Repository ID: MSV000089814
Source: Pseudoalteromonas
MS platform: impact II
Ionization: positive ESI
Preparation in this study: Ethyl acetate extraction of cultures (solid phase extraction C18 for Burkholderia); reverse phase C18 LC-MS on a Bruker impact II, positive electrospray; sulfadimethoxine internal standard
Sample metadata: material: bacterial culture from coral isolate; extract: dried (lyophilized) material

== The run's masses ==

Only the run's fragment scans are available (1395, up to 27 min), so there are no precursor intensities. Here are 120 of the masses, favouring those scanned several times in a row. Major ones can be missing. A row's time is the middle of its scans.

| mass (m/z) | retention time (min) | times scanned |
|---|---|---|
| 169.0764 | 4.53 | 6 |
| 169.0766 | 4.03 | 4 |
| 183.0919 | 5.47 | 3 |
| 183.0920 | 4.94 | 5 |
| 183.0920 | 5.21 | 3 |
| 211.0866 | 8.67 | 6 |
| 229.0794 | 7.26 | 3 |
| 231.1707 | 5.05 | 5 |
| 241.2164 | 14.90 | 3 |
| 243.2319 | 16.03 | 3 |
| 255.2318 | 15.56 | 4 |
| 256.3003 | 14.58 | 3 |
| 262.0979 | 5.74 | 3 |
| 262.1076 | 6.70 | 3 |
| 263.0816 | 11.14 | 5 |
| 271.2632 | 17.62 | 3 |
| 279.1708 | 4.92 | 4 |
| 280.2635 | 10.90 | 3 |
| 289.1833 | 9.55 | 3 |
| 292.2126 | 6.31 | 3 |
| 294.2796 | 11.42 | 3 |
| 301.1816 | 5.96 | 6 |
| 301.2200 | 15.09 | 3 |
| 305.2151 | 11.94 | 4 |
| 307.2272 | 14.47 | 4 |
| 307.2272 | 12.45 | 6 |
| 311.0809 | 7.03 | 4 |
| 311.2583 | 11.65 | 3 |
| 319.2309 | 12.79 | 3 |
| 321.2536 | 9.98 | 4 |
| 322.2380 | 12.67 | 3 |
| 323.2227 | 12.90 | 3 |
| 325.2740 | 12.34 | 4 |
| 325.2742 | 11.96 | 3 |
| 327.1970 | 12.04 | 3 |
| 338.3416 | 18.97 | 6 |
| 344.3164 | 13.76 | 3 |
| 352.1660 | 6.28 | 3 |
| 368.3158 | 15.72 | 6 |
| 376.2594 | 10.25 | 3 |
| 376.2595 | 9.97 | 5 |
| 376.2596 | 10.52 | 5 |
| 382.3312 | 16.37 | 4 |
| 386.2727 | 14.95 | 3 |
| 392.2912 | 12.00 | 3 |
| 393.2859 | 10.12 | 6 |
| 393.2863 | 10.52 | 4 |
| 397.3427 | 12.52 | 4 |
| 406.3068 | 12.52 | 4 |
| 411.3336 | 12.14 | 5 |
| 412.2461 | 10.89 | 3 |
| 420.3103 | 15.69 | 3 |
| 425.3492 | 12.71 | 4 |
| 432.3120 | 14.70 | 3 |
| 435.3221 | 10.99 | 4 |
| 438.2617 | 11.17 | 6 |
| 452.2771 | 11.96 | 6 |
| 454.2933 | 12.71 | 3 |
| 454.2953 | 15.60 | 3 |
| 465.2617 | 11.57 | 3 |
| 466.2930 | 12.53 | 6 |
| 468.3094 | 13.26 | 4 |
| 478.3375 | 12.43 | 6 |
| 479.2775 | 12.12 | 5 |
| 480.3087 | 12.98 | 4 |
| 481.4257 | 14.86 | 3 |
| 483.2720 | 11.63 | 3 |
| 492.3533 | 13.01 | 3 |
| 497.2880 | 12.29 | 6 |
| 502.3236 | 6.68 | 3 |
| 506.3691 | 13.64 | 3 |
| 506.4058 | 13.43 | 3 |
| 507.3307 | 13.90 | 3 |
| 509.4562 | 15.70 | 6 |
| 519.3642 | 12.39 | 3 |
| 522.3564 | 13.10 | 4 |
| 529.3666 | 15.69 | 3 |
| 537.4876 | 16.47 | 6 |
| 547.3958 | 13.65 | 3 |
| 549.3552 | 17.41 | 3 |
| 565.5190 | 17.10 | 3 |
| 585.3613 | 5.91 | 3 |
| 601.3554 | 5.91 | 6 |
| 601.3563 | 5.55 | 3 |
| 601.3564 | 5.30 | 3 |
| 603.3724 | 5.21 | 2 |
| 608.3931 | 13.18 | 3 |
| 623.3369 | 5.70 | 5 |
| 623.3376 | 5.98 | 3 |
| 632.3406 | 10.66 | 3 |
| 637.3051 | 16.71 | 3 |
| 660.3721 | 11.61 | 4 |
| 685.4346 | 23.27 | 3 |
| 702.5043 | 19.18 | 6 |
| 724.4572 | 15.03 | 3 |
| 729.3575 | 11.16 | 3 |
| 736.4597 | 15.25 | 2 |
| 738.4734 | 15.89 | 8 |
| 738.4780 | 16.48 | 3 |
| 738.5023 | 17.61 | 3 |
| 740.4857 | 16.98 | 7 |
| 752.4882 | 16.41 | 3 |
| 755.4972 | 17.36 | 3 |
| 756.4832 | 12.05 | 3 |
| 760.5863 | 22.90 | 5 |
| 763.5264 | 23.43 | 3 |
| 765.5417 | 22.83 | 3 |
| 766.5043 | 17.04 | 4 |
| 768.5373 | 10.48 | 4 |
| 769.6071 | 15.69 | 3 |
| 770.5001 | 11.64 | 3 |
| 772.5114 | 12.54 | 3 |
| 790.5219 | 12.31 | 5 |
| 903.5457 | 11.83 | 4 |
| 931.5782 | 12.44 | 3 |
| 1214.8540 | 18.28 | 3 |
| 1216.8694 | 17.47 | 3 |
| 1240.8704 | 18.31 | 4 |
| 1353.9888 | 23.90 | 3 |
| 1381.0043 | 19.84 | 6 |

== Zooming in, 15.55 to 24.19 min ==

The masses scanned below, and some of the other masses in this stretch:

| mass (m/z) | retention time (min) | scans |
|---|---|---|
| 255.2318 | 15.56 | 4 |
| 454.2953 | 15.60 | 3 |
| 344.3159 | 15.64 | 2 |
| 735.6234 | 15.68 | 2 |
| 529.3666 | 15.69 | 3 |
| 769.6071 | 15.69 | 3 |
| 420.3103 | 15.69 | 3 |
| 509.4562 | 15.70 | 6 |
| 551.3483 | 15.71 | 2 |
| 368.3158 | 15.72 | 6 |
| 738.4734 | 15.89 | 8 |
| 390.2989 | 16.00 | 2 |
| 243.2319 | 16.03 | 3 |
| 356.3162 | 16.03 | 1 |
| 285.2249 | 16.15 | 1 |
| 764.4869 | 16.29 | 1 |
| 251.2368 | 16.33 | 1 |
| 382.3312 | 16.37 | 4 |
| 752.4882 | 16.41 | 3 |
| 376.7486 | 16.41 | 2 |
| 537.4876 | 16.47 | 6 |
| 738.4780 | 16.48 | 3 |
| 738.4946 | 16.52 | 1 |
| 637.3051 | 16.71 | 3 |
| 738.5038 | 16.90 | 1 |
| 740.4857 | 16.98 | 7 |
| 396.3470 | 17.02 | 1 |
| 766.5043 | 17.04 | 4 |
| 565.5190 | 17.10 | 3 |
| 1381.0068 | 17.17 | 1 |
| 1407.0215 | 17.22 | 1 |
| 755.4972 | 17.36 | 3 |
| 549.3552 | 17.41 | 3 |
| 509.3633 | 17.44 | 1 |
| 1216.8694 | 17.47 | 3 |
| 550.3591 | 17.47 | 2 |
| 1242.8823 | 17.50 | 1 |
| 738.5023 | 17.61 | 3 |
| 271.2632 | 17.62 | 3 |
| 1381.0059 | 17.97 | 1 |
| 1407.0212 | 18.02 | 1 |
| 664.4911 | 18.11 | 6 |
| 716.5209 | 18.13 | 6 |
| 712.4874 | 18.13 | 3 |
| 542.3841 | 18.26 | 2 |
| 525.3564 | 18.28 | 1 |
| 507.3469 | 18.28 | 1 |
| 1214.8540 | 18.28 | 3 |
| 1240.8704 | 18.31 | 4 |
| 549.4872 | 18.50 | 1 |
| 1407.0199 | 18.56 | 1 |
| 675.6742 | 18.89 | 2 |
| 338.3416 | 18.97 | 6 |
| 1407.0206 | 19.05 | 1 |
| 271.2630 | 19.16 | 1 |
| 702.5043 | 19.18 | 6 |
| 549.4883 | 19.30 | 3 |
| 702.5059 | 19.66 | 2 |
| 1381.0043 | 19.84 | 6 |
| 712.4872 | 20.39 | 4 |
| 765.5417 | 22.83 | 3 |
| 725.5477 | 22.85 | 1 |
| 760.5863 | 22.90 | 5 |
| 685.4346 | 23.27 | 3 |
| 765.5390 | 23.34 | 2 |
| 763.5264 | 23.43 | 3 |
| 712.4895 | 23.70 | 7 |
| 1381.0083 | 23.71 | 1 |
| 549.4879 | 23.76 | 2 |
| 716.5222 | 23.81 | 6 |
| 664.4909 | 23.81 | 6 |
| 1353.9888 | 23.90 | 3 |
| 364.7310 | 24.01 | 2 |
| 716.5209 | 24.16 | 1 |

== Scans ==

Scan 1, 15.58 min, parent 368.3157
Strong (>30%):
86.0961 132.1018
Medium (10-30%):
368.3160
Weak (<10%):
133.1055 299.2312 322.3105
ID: Composition C22H42NO3+; not identified further.
Peak assignments: 86.0961 C5H12N+; 132.1018 C6H14NO2+; 322.3105 C21H40NO+ (CH2O2 lost); 368.3160 precursor

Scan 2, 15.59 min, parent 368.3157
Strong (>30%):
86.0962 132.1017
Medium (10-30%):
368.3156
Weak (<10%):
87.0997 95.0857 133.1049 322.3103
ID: Composition C22H42NO3+; not identified further.
Peak assignments: 86.0962 C5H12N+; 95.0857 C7H11+; 132.1017 C6H14NO2+; 322.3103 C21H40NO+ (CH2O2 lost); 368.3156 precursor

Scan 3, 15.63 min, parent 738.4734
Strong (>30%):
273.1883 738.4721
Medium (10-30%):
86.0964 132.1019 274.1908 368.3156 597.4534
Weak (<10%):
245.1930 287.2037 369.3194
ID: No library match. No confident formula. Precursor loses C2H8NO4P to 597.4534. Low-mass fragments fit 86.0964 C5H12N+. Possible markers: 86.0964 (leucine or isoleucine immonium).

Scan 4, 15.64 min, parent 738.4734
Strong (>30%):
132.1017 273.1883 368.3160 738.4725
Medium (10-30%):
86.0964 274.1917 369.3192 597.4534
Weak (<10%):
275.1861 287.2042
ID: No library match. No confident formula. Precursor loses C2H8NO4P to 597.4534. Low-mass fragments fit 86.0964 C5H12N+. Possible markers: 86.0964 (leucine or isoleucine immonium).

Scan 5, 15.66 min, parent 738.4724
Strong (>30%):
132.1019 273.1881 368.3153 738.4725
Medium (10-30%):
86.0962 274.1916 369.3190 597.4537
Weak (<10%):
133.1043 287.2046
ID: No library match. No confident formula. Precursor loses C2H8NO4P to 597.4537. Low-mass fragments fit 86.0962 C5H12N+. Possible markers: 86.0962 (leucine or isoleucine immonium).

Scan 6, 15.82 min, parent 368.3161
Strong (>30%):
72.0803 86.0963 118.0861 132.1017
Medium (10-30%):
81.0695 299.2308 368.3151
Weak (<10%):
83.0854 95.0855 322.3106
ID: Tentatively the lipid FA 16:1 amide of leucine (C22H41NO3, [M+H]+).
Peak assignments: 72.0803 C4H10N+; 81.0695 C6H9+; 83.0854 C6H11+; 86.0963 C5H12N+; 95.0855 C7H11+; 118.0861 C5H12NO2+; 132.1017 C6H14NO2+; 322.3106 C21H40NO+ (CH2O2 lost); 368.3151 precursor

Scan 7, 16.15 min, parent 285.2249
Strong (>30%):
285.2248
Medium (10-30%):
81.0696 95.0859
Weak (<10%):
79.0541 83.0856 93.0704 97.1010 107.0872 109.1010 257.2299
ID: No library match. Candidate ion formulas, none certain: C17H33OS+ 0.71. Under C17H33OS+: assigned product ions: 257.2299 C16H33S+, 109.1010 C8H13+, 97.1010 C7H13+, 95.0859 C7H11+, 93.0704 C7H9+, 83.0856 C6H11+, 81.0696 C6H9+, 79.0541 C6H7+. Precursor loses CO to 257.2299.

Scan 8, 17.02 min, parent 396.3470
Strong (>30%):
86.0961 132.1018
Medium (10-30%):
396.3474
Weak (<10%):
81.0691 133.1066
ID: C24H46NO3+; most likely C24H45NO3 as [M+H]+. No structure assigned.
Peak assignments: 81.0691 C6H9+; 86.0961 C5H12N+; 132.1018 C6H14NO2+; 396.3474 precursor

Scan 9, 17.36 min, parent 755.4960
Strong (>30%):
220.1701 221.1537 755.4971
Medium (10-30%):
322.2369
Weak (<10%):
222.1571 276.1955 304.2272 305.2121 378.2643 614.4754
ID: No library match. Candidate ion formulas, none certain: C40H72N2O9P+ 0.08.

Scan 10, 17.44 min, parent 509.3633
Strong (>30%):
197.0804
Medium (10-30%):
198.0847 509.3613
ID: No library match. Candidate ion formulas, none certain: C33H49O4+ 0.78. The first would be C33H48O4 as [M+H]+.

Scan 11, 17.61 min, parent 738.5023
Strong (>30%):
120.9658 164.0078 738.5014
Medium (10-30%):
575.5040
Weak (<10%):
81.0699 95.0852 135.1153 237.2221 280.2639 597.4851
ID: Composition C39H74NNaO8P+; not identified further.
Peak assignments: 81.0699 C6H9+; 95.0852 C7H11+; 164.0078 C2H8NNaO4P+; 237.2221 C16H29O+; 280.2639 C18H34NO+; 597.4851 C37H66NaO4+ (C2H8NO4P lost); 738.5014 precursor

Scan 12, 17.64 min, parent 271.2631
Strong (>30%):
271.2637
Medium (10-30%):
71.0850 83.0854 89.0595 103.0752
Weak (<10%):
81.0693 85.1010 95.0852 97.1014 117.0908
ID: C17H35O2+; most likely C17H34O2 as [M+H]+. No structure assigned.
Possible structures for C17H34O2 [M+H]+ (probability): 21% FA 17:0, CCCCCCCCCCCCCCCCC(=O)O; 8% Ethyl pentadecanoate, CCCCCCCCCCCCCCC(=O)OCC; 71% something else
Peak assignments: 71.0850 C5H11+; 81.0693 C6H9+; 83.0854 C6H11+ (C11H24O2 lost); 85.1010 C6H13+ (C11H22O2 lost); 95.0852 C7H11+; 97.1014 C7H13+ (C10H22O2 lost); 103.0752 C5H11O2+ (C12H24 lost); 117.0908 C6H13O2+ (C11H22 lost); 271.2637 precursor

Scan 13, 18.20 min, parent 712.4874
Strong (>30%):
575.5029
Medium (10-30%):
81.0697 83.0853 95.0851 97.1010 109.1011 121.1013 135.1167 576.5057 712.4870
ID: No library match. Candidate ion formulas, none certain: C37H72NNaO8P+ 0.11. Low-mass fragments fit 135.1167 C10H15+, 121.1013 C9H13+, 109.1011 C8H13+, 97.1010 C7H13+, 95.0851 C7H11+, 83.0853 C6H11+, 81.0697 C6H9+.

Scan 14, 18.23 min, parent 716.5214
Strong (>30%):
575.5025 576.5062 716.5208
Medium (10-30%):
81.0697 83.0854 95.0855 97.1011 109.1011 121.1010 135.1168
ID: Lipid: PE 34:2 (C39H74NO8P, [M+H]+). Only the total of carbons and double bonds is known.
Peak assignments: 81.0697 C6H9+; 83.0854 C6H11+; 95.0855 C7H11+; 97.1011 C7H13+; 109.1011 C8H13+; 121.1010 C9H13+; 135.1168 C10H15+; 575.5025 C37H67O4+ (C2H8NO4P lost); 716.5208 precursor

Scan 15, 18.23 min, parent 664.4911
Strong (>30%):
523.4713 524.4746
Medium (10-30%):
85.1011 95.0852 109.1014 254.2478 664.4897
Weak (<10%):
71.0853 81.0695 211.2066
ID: Lipid: PE 30:0 (C35H70NO8P, [M+H]+).
Peak assignments: 71.0853 C5H11+; 81.0695 C6H9+; 85.1011 C6H13+; 95.0852 C7H11+; 109.1014 C8H13+; 211.2066 C14H27O+; 254.2478 C16H32NO+; 523.4713 C33H63O4+ (C2H8NO4P lost); 664.4897 precursor

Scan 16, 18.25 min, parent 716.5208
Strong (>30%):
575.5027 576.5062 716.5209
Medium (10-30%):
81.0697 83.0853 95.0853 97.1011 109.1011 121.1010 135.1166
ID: Fragments are those of a phosphatidylethanolamine. Mass fits PE 34:2, C39H74NO8P, as [M+H]+.
Peak assignments: 81.0697 C6H9+; 83.0853 C6H11+; 95.0853 C7H11+; 97.1011 C7H13+; 109.1011 C8H13+; 121.1010 C9H13+; 135.1166 C10H15+; 575.5027 C37H67O4+ (C2H8NO4P lost); 716.5209 precursor

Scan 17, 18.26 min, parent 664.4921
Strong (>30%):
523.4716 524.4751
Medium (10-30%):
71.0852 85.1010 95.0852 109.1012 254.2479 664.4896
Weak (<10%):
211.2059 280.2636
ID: Level 3: PE 30:0 | C35H70NO8P | [M+H]+. Only the total of carbons and double bonds is known.
Peak assignments: 71.0852 C5H11+; 85.1010 C6H13+; 95.0852 C7H11+; 109.1012 C8H13+; 211.2059 C14H27O+; 254.2479 C16H32NO+; 280.2636 C18H34NO+; 523.4716 C33H63O4+ (C2H8NO4P lost); 664.4896 precursor

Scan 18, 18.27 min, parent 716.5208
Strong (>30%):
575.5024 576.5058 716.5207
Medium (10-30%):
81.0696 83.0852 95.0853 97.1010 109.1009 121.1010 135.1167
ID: Fragments are those of a phosphatidylethanolamine. Mass fits PE 34:2, C39H74NO8P, as [M+H]+. Only the total of carbons and double bonds is known.
Peak assignments: 81.0696 C6H9+; 83.0852 C6H11+; 95.0853 C7H11+; 97.1010 C7H13+; 109.1009 C8H13+; 121.1010 C9H13+; 135.1167 C10H15+; 575.5024 C37H67O4+ (C2H8NO4P lost); 716.5207 precursor

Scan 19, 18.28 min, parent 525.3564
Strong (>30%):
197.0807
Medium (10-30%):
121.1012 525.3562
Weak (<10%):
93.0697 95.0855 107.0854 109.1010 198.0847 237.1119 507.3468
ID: Tentative composition C33H49O5+. This ion alone may not settle the call.
Peak assignments: 93.0697 C7H9+; 95.0855 C7H11+; 107.0854 C8H11+; 109.1010 C8H13+; 121.1012 C9H13+; 197.0807 C10H13O4+; 237.1119 C13H17O4+; 507.3468 C33H47O4+ (H2O lost); 525.3562 precursor

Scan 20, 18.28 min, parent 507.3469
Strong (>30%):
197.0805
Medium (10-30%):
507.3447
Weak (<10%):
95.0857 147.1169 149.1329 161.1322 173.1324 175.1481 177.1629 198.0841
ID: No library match. Candidate ion formulas, none certain: C33H47O4+ 0.83. Under C33H47O4+: peaks explained: 197.0805 C10H13O4+, 177.1629 C13H21+, 175.1481 C13H19+, 173.1324 C13H17+, 161.1322 C12H17+, 149.1329 C11H17+, 147.1169 C11H15+, 95.0857 C7H11+.

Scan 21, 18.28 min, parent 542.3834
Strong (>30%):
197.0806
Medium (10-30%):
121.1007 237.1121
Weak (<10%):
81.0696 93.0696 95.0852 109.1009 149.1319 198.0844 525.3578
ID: C33H52NO5+; most likely C33H48O5 as [M+NH4]+. No structure assigned.
Peak assignments: 81.0696 C6H9+; 93.0696 C7H9+; 95.0852 C7H11+; 109.1009 C8H13+; 121.1007 C9H13+; 149.1319 C11H17+; 197.0806 C10H13O4+; 237.1121 C13H17O4+; 525.3578 C33H49O5+ (NH3 lost)

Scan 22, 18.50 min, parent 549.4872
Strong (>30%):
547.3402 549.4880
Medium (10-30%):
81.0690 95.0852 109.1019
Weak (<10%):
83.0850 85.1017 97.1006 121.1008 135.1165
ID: Composition C35H65O4+; not identified further. A better scan would help confirm this.
Peak assignments: 81.0690 C6H9+; 83.0850 C6H11+; 85.1017 C6H13+; 95.0852 C7H11+; 97.1006 C7H13+; 109.1019 C8H13+; 121.1008 C9H13+; 135.1165 C10H15+; 549.4880 precursor

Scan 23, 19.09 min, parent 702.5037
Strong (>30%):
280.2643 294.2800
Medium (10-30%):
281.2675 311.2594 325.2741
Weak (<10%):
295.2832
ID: Tentatively CCCCCCC=CCCCCCCCC(=O)OCC(O)COP(=O)(O)OCCNC(=O)CCCCCCCC=CCCCCCCC or a related isomer (C38H72NO8P, [M+H]+).
Possible structures for C38H72NO8P [M+H]+ (probability): 36% CCCCCCC=CCCCCCCCC(=O)OCC(O)COP(=O)(O)OCCNC(=O)CCCCCCCC=CCCCCCCC; 23% CCCCCCC=CCCCCCCCC(=O)NCCOP(=O)(O)OCC(O)COC(=O)CCCCCCCC=CCCCCCCC; 41% something else
Peak assignments: 280.2643 C18H34NO+; 294.2800 C19H36NO+; 311.2594 C19H35O3+; 325.2741 C20H37O3+

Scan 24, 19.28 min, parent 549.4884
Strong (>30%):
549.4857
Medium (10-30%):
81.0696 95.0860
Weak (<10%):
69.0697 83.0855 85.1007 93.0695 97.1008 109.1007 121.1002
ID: C35H65O4+; most likely C35H66O5 as [M+H-H2O]+. No structure assigned.
Peak assignments: 69.0697 C5H9+; 81.0696 C6H9+; 83.0855 C6H11+; 85.1007 C6H13+; 93.0695 C7H9+; 95.0860 C7H11+; 97.1008 C7H13+; 109.1007 C8H13+; 121.1002 C9H13+; 549.4857 precursor

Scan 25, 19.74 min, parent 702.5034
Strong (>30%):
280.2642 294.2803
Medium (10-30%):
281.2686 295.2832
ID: Tentatively CCCCCCC=CCCCCCCCC(=O)OCC(O)COP(=O)(O)OCCNC(=O)CCCCCCCC=CCCCCCCC or a related isomer (C38H72NO8P, [M+H]+).
Possible structures for C38H72NO8P [M+H]+ (probability): 36% CCCCCCC=CCCCCCCCC(=O)OCC(O)COP(=O)(O)OCCNC(=O)CCCCCCCC=CCCCCCCC; 23% CCCCCCC=CCCCCCCCC(=O)NCCOP(=O)(O)OCC(O)COC(=O)CCCCCCCC=CCCCCCCC; 41% something else
Peak assignments: 280.2642 C18H34NO+; 294.2803 C19H36NO+

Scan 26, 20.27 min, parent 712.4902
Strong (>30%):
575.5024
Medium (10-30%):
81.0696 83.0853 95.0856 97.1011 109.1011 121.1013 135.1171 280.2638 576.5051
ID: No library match. Candidate ion formulas, none certain: C39H71NO8P+ 0.52; C37H72NNaO8P+ 0.11. The first would be C39H70NO8P as [M+H]+. Under C39H71NO8P+: assigned product ions: 575.5024 C37H67O4+, 280.2638 C18H34NO+, 135.1171 C10H15+, 121.1013 C9H13+, 109.1011 C8H13+, 97.1011 C7H13+, 95.0856 C7H11+, 83.0853 C6H11+, 81.0696 C6H9+.

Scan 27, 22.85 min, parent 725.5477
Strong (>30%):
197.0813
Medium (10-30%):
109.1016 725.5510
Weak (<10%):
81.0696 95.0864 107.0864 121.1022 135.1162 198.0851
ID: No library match. No confident formula. Low-mass fragments fit 121.1022 C9H13+, 109.1016 C8H13+, 107.0864 C8H11+, 95.0864 C7H11+, 81.0696 C6H9+.

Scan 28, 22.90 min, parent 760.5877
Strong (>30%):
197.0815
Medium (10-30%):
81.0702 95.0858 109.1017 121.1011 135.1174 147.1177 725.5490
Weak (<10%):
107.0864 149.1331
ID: Tentative composition C49H78NO5+. This spectrum alone may not be enough to confirm it.
Peak assignments: 81.0702 C6H9+; 95.0858 C7H11+; 107.0864 C8H11+; 109.1017 C8H13+; 121.1011 C9H13+; 135.1174 C10H15+; 147.1177 C11H15+; 149.1331 C11H17+; 197.0815 C10H13O4+; 725.5490 C49H73O4+ (H2O + NH3 lost)

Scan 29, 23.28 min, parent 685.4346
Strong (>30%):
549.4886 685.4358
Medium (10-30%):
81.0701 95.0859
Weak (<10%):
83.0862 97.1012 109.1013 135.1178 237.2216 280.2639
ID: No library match. No confident formula. Low-mass fragments fit 135.1178 C10H15+, 109.1013 C8H13+, 97.1012 C7H13+, 95.0859 C7H11+, 83.0862 C6H11+, 81.0701 C6H9+.

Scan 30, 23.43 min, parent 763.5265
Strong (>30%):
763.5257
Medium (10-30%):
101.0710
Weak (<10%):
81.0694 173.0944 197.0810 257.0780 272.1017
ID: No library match. No confident formula. Low-mass fragments fit 101.0710 C4H9N2O+, 81.0694 C6H9+.

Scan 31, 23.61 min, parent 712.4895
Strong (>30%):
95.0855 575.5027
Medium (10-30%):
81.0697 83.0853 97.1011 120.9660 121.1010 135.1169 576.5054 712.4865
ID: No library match. No confident formula. Low-mass fragments fit 135.1169 C10H15+, 121.1010 C9H13+, 97.1011 C7H13+, 95.0855 C7H11+, 83.0853 C6H11+, 81.0697 C6H9+.

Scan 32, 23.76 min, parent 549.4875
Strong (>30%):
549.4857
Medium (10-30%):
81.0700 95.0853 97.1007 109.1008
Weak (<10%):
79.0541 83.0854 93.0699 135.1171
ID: C35H65O4+; most likely C35H66O5 as [M+H-H2O]+. No structure assigned.
Peak assignments: 79.0541 C6H7+; 81.0700 C6H9+; 83.0854 C6H11+; 93.0699 C7H9+; 95.0853 C7H11+; 97.1007 C7H13+; 109.1008 C8H13+; 135.1171 C10H15+; 549.4857 precursor

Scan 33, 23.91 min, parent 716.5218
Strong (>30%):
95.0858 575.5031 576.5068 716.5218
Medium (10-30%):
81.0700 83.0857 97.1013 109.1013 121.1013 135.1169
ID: PE 34:2, C39H74NO8P, [M+H]+; phosphatidylethanolamine by its class-specific fragments.
Peak assignments: 81.0700 C6H9+; 83.0857 C6H11+; 95.0858 C7H11+; 97.1013 C7H13+; 109.1013 C8H13+; 121.1013 C9H13+; 135.1169 C10H15+; 575.5031 C37H67O4+ (C2H8NO4P lost); 716.5218 precursor

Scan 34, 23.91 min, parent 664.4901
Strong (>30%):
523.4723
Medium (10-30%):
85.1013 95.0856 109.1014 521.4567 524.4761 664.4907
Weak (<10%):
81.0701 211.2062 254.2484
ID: [M+H]+ of PE 30:0, C35H70NO8P (rule-based lipid annotation). Only the total of carbons and double bonds is known.
Peak assignments: 81.0701 C6H9+; 85.1013 C6H13+; 95.0856 C7H11+; 109.1014 C8H13+; 211.2062 C14H27O+; 254.2484 C16H32NO+; 521.4567 C33H61O4+; 523.4723 C33H63O4+ (C2H8NO4P lost); 664.4907 precursor

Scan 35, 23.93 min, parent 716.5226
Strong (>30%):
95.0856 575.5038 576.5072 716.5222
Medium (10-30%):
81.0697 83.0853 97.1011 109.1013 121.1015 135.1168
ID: Lipid: PE 34:2 (C39H74NO8P, [M+H]+). Only the total of carbons and double bonds is known.
Peak assignments: 81.0697 C6H9+; 83.0853 C6H11+; 95.0856 C7H11+; 97.1011 C7H13+; 109.1013 C8H13+; 121.1015 C9H13+; 135.1168 C10H15+; 575.5038 C37H67O4+ (C2H8NO4P lost); 716.5222 precursor

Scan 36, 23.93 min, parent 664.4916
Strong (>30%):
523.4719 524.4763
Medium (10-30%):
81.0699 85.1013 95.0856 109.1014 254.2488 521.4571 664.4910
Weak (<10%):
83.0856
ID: Fragments are those of a phosphatidylethanolamine. Mass fits PE 30:0, C35H70NO8P, as [M+H]+.
Peak assignments: 81.0699 C6H9+; 83.0856 C6H11+; 85.1013 C6H13+; 95.0856 C7H11+; 109.1014 C8H13+; 254.2488 C16H32NO+; 521.4571 C33H61O4+; 523.4719 C33H63O4+ (C2H8NO4P lost); 664.4910 precursor

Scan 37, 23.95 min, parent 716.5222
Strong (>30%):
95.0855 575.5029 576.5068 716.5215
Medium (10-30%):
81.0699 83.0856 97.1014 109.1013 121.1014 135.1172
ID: Lipid: PE 34:2 (C39H74NO8P, [M+H]+).
Peak assignments: 81.0699 C6H9+; 83.0856 C6H11+; 95.0855 C7H11+; 97.1014 C7H13+; 109.1013 C8H13+; 121.1014 C9H13+; 135.1172 C10H15+; 575.5029 C37H67O4+ (C2H8NO4P lost); 716.5215 precursor

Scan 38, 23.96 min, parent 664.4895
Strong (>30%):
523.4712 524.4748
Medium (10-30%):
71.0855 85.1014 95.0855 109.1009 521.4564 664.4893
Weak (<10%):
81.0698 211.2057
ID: Lipid: PE 30:0 (C35H70NO8P, [M+H]+). Only the total of carbons and double bonds is known.
Peak assignments: 71.0855 C5H11+; 81.0698 C6H9+; 85.1014 C6H13+; 95.0855 C7H11+; 109.1009 C8H13+; 211.2057 C14H27O+; 521.4564 C33H61O4+; 523.4712 C33H63O4+ (C2H8NO4P lost); 664.4893 precursor

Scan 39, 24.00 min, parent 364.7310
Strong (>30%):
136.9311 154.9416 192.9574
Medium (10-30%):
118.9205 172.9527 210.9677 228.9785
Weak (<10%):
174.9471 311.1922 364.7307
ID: Reads as inorganic or metal-containing ion.

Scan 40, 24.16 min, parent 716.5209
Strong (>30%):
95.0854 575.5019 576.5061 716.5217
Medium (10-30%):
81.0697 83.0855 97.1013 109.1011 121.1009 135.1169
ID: Lipid: PE 34:2 (C39H74NO8P, [M+H]+).
Peak assignments: 81.0697 C6H9+; 83.0855 C6H11+; 95.0854 C7H11+; 97.1013 C7H13+; 109.1011 C8H13+; 121.1009 C9H13+; 135.1169 C10H15+; 575.5019 C37H67O4+ (C2H8NO4P lost); 716.5217 precursor

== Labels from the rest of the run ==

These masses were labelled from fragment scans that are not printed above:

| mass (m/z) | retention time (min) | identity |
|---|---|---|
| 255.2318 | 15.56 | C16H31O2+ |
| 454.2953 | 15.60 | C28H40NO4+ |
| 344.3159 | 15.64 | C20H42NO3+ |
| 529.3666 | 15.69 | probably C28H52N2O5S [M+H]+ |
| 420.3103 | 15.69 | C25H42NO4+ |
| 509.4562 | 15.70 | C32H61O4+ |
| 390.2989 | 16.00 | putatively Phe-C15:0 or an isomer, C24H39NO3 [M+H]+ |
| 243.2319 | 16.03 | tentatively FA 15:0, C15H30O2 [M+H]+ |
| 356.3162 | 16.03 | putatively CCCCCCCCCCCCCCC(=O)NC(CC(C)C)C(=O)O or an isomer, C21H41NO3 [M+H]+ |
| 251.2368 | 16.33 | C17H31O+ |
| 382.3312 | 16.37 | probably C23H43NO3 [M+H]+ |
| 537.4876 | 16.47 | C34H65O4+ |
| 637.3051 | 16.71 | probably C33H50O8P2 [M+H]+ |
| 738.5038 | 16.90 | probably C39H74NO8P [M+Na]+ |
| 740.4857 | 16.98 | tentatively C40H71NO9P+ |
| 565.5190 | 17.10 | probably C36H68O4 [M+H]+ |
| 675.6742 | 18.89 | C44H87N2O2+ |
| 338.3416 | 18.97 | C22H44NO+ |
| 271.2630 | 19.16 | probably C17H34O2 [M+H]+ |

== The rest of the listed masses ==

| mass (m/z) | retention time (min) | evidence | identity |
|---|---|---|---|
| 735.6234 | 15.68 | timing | probably [2M+H]+ of the molecule that gives 368.3158 (tentatively FA 16:1 amide of leucine) |
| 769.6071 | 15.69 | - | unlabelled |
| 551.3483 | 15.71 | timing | probably [M+Na]+ of the molecule that gives 529.3666 (C28H52N2O5S) |
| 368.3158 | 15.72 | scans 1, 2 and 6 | tentatively FA 16:1 amide of leucine, C22H41NO3 [M+H]+ |
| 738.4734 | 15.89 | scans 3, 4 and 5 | unlabelled |
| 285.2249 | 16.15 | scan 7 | unlabelled |
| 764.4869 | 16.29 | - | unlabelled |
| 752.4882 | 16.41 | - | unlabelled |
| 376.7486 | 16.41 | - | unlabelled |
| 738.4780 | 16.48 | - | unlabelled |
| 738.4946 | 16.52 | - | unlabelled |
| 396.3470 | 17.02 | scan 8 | probably C24H45NO3 [M+H]+ |
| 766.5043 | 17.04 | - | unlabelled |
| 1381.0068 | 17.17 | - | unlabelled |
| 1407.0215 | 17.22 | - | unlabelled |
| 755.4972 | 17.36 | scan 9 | unlabelled |
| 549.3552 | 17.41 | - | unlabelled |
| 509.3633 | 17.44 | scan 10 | unlabelled |
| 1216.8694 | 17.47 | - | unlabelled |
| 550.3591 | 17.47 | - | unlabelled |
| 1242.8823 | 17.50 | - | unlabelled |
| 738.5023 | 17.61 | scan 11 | C39H74NNaO8P+ |
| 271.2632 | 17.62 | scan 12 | probably C17H34O2 [M+H]+ |
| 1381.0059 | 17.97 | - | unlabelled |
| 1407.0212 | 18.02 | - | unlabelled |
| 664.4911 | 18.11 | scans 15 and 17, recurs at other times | PE 30:0, C35H70NO8P [M+H]+ (perhaps background, or a peak's tail) |
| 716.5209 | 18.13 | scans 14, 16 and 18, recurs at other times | PE 34:2, C39H74NO8P [M+H]+ (perhaps background, or a peak's tail) |
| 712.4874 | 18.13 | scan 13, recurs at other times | unlabelled (perhaps background, or a peak's tail) |
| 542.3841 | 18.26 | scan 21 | probably C33H48O5 [M+NH4]+ |
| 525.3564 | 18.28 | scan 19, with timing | probably [M+H]+ of the molecule that gives 542.3841 (C33H48O5) |
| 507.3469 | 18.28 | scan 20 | unlabelled |
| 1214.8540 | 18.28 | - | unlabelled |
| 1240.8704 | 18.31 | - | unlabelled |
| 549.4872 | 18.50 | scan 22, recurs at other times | probably C35H65O4+ (perhaps background, or a peak's tail) |
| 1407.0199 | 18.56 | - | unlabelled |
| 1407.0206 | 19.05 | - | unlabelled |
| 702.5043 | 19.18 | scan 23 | tentatively CCCCCCC=CCCCCCCCC(=O)OCC(O)COP(=O)(O)OCCNC(=O)CCCCCCCC=CCCCCCCC or an isomer, C38H72NO8P [M+H]+ |
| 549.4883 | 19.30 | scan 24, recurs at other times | probably C35H66O5 [M+H-H2O]+ (perhaps background, or a peak's tail) |
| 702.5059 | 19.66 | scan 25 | tentatively CCCCCCC=CCCCCCCCC(=O)OCC(O)COP(=O)(O)OCCNC(=O)CCCCCCCC=CCCCCCCC or an isomer, C38H72NO8P [M+H]+ |
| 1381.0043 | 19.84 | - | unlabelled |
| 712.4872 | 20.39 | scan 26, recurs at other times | unlabelled (perhaps background, or a peak's tail) |
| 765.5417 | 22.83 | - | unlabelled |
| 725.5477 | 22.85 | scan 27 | unlabelled |
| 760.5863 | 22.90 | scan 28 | tentatively C49H78NO5+ |
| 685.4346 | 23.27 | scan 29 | unlabelled |
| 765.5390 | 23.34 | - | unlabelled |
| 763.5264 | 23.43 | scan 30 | unlabelled |
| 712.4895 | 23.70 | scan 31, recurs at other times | unlabelled (perhaps background, or a peak's tail) |
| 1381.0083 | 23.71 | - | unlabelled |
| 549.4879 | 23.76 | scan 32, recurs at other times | probably C35H66O5 [M+H-H2O]+ (perhaps background, or a peak's tail) |
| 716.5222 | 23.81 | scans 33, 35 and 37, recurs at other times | PE 34:2, C39H74NO8P [M+H]+ (perhaps background, or a peak's tail) |
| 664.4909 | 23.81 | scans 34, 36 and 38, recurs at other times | PE 30:0, C35H70NO8P [M+H]+ (perhaps background, or a peak's tail) |
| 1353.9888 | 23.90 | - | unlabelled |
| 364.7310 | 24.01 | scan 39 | probably an inorganic or metal-containing ion |
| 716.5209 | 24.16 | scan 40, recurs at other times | PE 34:2, C39H74NO8P [M+H]+ (perhaps background, or a peak's tail) |

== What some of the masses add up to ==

- At 15.69 min, 2 masses probably come from one molecule, C28H52N2O5S: 529.3666 [M+H]+ and 551.3483 [M+Na]+.
- At 15.72 min, 2 masses probably come from one molecule, tentatively FA 16:1 amide of leucine (C22H41NO3): 368.3158 [M+H]+ and 735.6234 [2M+H]+.
- At 18.26 min, 2 masses probably come from one molecule, C33H48O5: 542.3841 [M+NH4]+ and 525.3564 [M+H]+.